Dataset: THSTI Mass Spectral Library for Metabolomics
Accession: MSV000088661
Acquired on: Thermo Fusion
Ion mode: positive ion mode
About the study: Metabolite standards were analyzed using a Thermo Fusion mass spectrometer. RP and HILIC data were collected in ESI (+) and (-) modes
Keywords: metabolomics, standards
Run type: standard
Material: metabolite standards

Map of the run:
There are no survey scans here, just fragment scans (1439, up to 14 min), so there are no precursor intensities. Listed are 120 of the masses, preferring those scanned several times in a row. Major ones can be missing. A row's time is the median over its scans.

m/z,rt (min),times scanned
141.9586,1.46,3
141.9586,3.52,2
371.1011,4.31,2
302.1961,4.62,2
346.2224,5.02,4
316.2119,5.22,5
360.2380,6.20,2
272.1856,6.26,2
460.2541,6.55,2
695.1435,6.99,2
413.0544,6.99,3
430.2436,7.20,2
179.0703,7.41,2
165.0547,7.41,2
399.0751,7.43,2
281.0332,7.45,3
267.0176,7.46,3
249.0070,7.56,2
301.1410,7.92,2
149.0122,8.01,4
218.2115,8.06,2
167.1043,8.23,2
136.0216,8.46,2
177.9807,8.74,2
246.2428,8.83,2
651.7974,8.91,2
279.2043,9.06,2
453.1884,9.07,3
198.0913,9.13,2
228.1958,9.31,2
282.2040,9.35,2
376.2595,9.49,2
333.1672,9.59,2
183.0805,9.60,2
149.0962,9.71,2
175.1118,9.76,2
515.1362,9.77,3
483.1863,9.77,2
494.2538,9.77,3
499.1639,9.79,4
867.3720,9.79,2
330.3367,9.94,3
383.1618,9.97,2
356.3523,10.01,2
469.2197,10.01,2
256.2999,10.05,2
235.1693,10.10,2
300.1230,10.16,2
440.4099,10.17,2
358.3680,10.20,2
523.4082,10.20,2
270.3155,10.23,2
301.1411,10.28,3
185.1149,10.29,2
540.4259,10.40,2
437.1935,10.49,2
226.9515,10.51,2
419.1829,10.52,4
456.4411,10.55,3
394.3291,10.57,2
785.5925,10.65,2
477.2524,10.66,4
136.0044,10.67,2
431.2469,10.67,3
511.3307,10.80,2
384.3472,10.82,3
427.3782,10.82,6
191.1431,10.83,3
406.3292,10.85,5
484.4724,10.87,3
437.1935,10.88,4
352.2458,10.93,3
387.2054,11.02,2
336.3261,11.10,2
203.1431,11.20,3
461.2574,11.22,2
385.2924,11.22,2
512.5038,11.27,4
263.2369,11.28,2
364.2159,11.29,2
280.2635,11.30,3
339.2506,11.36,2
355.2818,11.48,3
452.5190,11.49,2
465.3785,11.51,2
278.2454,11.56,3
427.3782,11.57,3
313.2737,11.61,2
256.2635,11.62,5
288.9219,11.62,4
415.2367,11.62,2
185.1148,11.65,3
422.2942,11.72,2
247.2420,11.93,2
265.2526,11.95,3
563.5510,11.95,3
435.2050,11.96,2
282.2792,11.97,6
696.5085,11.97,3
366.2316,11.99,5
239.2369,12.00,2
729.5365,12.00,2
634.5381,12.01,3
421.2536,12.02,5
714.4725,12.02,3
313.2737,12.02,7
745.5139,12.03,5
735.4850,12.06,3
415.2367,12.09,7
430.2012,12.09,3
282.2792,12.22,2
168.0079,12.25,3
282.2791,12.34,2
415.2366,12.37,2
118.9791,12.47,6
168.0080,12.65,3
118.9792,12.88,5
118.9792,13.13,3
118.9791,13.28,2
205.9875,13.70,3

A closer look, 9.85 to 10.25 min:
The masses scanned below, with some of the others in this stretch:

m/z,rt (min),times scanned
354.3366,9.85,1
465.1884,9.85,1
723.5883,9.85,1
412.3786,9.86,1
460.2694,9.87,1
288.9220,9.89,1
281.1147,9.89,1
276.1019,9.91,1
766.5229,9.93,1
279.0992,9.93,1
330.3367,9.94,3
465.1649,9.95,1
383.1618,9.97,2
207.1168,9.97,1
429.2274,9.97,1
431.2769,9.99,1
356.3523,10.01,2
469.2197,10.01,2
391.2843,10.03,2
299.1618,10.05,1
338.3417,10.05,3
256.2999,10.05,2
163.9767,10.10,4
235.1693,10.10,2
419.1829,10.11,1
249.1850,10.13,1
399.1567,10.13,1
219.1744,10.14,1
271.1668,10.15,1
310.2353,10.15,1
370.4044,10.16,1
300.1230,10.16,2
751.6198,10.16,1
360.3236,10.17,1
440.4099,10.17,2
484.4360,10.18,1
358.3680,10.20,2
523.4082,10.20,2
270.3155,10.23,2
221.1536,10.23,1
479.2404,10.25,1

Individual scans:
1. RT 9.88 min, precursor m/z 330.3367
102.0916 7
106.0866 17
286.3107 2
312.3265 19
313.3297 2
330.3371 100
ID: The ion is C20H44NO2+. Likely class: Fatty Acyls.
Assigned peaks: m/z 330.3371 C20H44NO2+ (precursor); m/z 312.3265 C20H42NO+; m/z 286.3107 C18H40NO+

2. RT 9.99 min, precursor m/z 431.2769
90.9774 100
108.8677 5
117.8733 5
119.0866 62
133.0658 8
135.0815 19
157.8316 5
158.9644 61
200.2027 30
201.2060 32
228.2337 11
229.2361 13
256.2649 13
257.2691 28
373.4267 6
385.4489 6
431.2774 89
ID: Best ion formula, uncertain: C24H40NaO5+. This ion alone may not settle the call. Some main peaks are unassigned, so the spectrum may be mixed.

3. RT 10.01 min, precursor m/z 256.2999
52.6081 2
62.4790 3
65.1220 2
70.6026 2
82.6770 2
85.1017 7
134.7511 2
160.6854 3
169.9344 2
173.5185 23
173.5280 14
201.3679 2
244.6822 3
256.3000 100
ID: Best ion formula, uncertain: C17H38N+. A better scan would help confirm this.

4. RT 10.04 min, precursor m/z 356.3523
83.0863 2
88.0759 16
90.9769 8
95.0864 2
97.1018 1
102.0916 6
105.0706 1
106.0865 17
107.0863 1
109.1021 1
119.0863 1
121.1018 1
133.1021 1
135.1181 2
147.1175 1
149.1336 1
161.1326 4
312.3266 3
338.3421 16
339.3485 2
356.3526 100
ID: The ion is C22H46NO2+.
Ranked candidates: n-oleyldiethanolamine, CCCCCCCCC=CCCCCCCCCN(CCO)CCO as [M+H]+ 49%; 16-cyclohexylhexadecanoic acid, O=C(O)CCCCCCCCCCCCCCCC1CCCCC1 as [M+NH4]+ 14%; not listed 37%
Assigned peaks: m/z 356.3526 C22H46NO2+ (precursor); m/z 338.3421 C22H44NO+; m/z 312.3266 C20H42NO+; m/z 161.1326 C12H17+; m/z 149.1336 C11H17+; m/z 147.1175 C11H15+; m/z 135.1181 C10H15+; m/z 133.1021 C10H13+; m/z 121.1018 C9H13+; m/z 119.0863 C9H11+; m/z 109.1021 C8H13+; m/z 107.0863 C8H11+; m/z 106.0865 C4H12NO2+; m/z 105.0706 C8H9+; m/z 102.0916 C5H12NO+; m/z 97.1018 C7H13+; m/z 95.0864 C7H11+; m/z 88.0759 C4H10NO+; m/z 83.0863 C6H11+

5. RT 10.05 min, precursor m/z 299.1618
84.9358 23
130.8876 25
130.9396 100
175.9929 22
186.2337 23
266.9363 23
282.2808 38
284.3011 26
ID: The ion is C17H24NaO3+. This ion alone may not settle the call.

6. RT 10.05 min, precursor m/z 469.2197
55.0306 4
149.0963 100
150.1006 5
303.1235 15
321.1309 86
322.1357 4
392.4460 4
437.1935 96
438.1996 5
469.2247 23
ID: Neutral losses: CH4O to 437.1935. Ranked ion formulas (unconfirmed): C25H34NaO7+ 0.69. Top candidate: [M+Na]+ of C25H34O7. Under C25H34NaO7+: assigned product ions: 437.1935 C24H30NaO6+, 321.1309 C15H22NaO6+, 303.1235 C17H19O5+, 149.0963 C10H13O+.

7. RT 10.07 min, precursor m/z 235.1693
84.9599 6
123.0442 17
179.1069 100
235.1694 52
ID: C15H22O2, seen as [M+H]+; assigned to 3,5-Ditert-butyl-4-hydroxybenzaldehyde, CC(C)(C)c1cc(C=O)cc(C(C)(C)C)c1O.
Ranked candidates for C15H22O2 [M+H]+: 3,5-Ditert-butyl-4-hydroxybenzaldehyde, CC(C)(C)c1cc(C=O)cc(C(C)(C)C)c1O 91%; 3,5-Di-tert-butylsalicylaldehyde, CC(C)(C)c1cc(C=O)c(O)c(C(C)(C)C)c1 5%; not listed 4%
Assigned peaks: m/z 235.1694 C15H23O2+ (precursor); m/z 179.1069 C11H15O2+ (piece *c1cc(C=O)cc(C(C)(C)C)c1O); m/z 123.0442 C7H7O2+

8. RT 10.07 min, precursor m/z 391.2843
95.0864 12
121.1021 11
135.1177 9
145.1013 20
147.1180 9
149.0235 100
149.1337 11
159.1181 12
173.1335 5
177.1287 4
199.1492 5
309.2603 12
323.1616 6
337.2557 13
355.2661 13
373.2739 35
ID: The ion is C24H39O4+. Likely class: Steroids and steroid derivatives.
Assigned peaks: m/z 373.2739 C24H37O3+; m/z 199.1492 C15H19+; m/z 177.1287 C12H17O+; m/z 173.1335 C13H17+; m/z 159.1181 C12H15+; m/z 149.1337 C11H17+; m/z 149.0235 C8H5O3+; m/z 147.1180 C11H15+; m/z 145.1013 C11H13+; m/z 135.1177 C10H15+; m/z 121.1021 C9H13+; m/z 95.0864 C7H11+

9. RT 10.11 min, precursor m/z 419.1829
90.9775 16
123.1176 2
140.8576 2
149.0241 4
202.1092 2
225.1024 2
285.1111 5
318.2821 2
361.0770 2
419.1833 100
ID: Best ion formula, uncertain: C24H28NaO5+. This ion alone may not settle the call.

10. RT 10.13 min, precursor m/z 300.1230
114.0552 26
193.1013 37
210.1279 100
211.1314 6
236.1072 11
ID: Ion C17H18NO4+, likely [M+H]+ of C17H17NO4; structure open.
Assigned peaks: m/z 236.1072 C16H14NO+; m/z 210.1279 C15H16N+; m/z 193.1013 C15H13+; m/z 114.0552 C5H8NO2+

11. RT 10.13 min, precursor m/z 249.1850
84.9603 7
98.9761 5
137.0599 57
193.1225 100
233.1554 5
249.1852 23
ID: Neutral losses: C4H8 to 193.1225. Ranked ion formulas (unconfirmed): C16H25O2+ 0.61. Under C16H25O2+: assigned ions: 193.1225 C12H17O2+, 137.0599 C8H9O2+.

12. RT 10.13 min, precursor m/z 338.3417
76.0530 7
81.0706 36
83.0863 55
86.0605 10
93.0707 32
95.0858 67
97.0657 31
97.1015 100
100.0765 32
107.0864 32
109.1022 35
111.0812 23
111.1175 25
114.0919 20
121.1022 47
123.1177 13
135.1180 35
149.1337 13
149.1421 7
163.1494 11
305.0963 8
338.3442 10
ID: Ion C22H44NO+, likely [M+H]+ of C22H43NO; structure open.
Assigned peaks: m/z 338.3442 C22H44NO+ (precursor); m/z 163.1494 C12H19+; m/z 149.1337 C11H17+; m/z 135.1180 C10H15+; m/z 123.1177 C9H15+; m/z 121.1022 C9H13+; m/z 114.0919 C6H12NO+; m/z 111.1175 C8H15+; m/z 111.0812 C7H11O+; m/z 109.1022 C8H13+; m/z 107.0864 C8H11+; m/z 100.0765 C5H10NO+; m/z 97.1015 C7H13+; m/z 97.0657 C6H9O+; m/z 95.0858 C7H11+; m/z 93.0707 C7H9+; m/z 86.0605 C4H8NO+; m/z 83.0863 C6H11+; m/z 81.0706 C6H9+

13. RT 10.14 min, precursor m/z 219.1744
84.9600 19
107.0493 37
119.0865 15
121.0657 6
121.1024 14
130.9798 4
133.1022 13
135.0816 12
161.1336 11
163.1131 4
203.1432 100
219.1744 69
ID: The ion is C15H23O+.
Assigned peaks: m/z 219.1744 C15H23O+ (precursor); m/z 203.1432 C14H19O+; m/z 163.1131 C11H15O+; m/z 161.1336 C12H17+; m/z 135.0816 C9H11O+; m/z 133.1022 C10H13+; m/z 121.1024 C9H13+; m/z 121.0657 C8H9O+; m/z 119.0865 C9H11+; m/z 107.0493 C7H7O+

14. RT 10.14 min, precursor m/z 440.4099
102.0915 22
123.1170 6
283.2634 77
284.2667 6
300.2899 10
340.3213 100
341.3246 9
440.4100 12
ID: Ion C27H54NO3+, likely [M+H]+ of C27H53NO3; structure open.
Ranked candidates for C27H53NO3 [M+H]+: CCCCCCCCCCCCCCCC(=O)OCCN1C(C)(C)CC(O)CC1(C)C (in silico) 20%; not listed 80%
Assigned peaks: m/z 440.4100 C27H54NO3+ (precursor); m/z 340.3213 C21H42NO2+; m/z 300.2899 C18H38NO2+; m/z 283.2634 C18H35O2+; m/z 123.1170 C9H15+; m/z 102.0915 C5H12NO+

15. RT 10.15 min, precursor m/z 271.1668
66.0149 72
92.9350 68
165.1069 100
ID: The ion is C16H24NaO2+. This ion alone may not settle the call.

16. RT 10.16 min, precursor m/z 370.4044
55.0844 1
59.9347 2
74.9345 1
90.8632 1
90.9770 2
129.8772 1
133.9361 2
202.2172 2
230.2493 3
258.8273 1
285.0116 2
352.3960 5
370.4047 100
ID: Best ion formula, uncertain: C24H52NO+.

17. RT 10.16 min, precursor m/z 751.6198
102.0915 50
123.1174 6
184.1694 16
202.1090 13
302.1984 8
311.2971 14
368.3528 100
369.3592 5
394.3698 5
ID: By mass alone: 123.1174 C9H15+, 102.0915 C5H12NO+.

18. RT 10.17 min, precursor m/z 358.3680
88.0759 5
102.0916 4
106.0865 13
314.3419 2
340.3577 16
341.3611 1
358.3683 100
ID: The ion is C22H48NO2+.
Assigned peaks: m/z 358.3683 C22H48NO2+ (precursor); m/z 340.3577 C22H46NO+; m/z 314.3419 C20H44NO+

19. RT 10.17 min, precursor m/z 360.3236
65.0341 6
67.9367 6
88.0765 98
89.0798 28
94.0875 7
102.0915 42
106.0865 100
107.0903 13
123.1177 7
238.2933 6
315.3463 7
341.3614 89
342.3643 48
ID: The ion is C22H43NNaO+. This ion alone may not settle the call.

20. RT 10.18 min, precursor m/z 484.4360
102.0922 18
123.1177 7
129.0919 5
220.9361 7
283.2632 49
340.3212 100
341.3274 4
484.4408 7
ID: The ion is C29H58NO4+.
Assigned peaks: m/z 484.4408 C29H58NO4+ (precursor); m/z 340.3212 C21H42NO2+; m/z 283.2632 C18H35O2+; m/z 129.0919 C7H13O2+; m/z 123.1177 C9H15+; m/z 102.0922 C5H12NO+

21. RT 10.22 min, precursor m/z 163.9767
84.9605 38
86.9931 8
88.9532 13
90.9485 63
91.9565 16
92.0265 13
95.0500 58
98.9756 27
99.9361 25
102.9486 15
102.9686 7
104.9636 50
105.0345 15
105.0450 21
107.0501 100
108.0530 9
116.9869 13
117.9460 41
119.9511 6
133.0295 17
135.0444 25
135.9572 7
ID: Reads as inorganic or metal-containing ion.

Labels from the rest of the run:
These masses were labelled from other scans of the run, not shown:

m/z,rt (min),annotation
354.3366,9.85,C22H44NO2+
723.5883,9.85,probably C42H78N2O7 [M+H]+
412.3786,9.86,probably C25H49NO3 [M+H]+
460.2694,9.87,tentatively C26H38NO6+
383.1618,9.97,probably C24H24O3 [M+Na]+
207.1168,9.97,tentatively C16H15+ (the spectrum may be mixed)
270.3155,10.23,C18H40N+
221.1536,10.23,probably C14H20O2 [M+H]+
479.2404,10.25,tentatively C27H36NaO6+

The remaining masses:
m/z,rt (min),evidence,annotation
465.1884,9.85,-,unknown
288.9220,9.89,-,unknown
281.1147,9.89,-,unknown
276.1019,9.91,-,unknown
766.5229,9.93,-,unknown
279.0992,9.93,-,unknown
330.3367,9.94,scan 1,C20H44NO2+
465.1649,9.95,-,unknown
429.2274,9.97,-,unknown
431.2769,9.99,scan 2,tentatively C24H40NaO5+ (the spectrum may be mixed)
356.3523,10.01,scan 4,C22H46NO2+
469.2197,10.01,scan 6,unknown
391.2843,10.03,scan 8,C24H39O4+
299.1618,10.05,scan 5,probably C17H24NaO3+
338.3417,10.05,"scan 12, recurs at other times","probably C22H43NO [M+H]+ (perhaps background, or a peak's tail)"
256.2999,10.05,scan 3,tentatively C17H38N+
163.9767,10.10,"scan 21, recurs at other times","probably an inorganic or metal-containing ion (perhaps background, or a peak's tail)"
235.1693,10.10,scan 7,"3,5-Ditert-butyl-4-hydroxybenzaldehyde, C15H22O2 [M+H]+, usually a lab contaminant"
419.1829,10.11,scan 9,tentatively C24H28NaO5+
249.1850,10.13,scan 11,unknown
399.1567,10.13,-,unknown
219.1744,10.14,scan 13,C15H23O+
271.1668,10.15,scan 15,probably C16H24NaO2+
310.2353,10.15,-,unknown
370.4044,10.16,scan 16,tentatively C24H52NO+
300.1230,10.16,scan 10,probably C17H17NO4 [M+H]+
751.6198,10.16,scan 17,unknown
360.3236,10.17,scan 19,probably C22H43NNaO+
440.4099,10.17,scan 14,probably C27H53NO3 [M+H]+
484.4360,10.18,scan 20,C29H58NO4+
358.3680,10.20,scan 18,C22H48NO2+
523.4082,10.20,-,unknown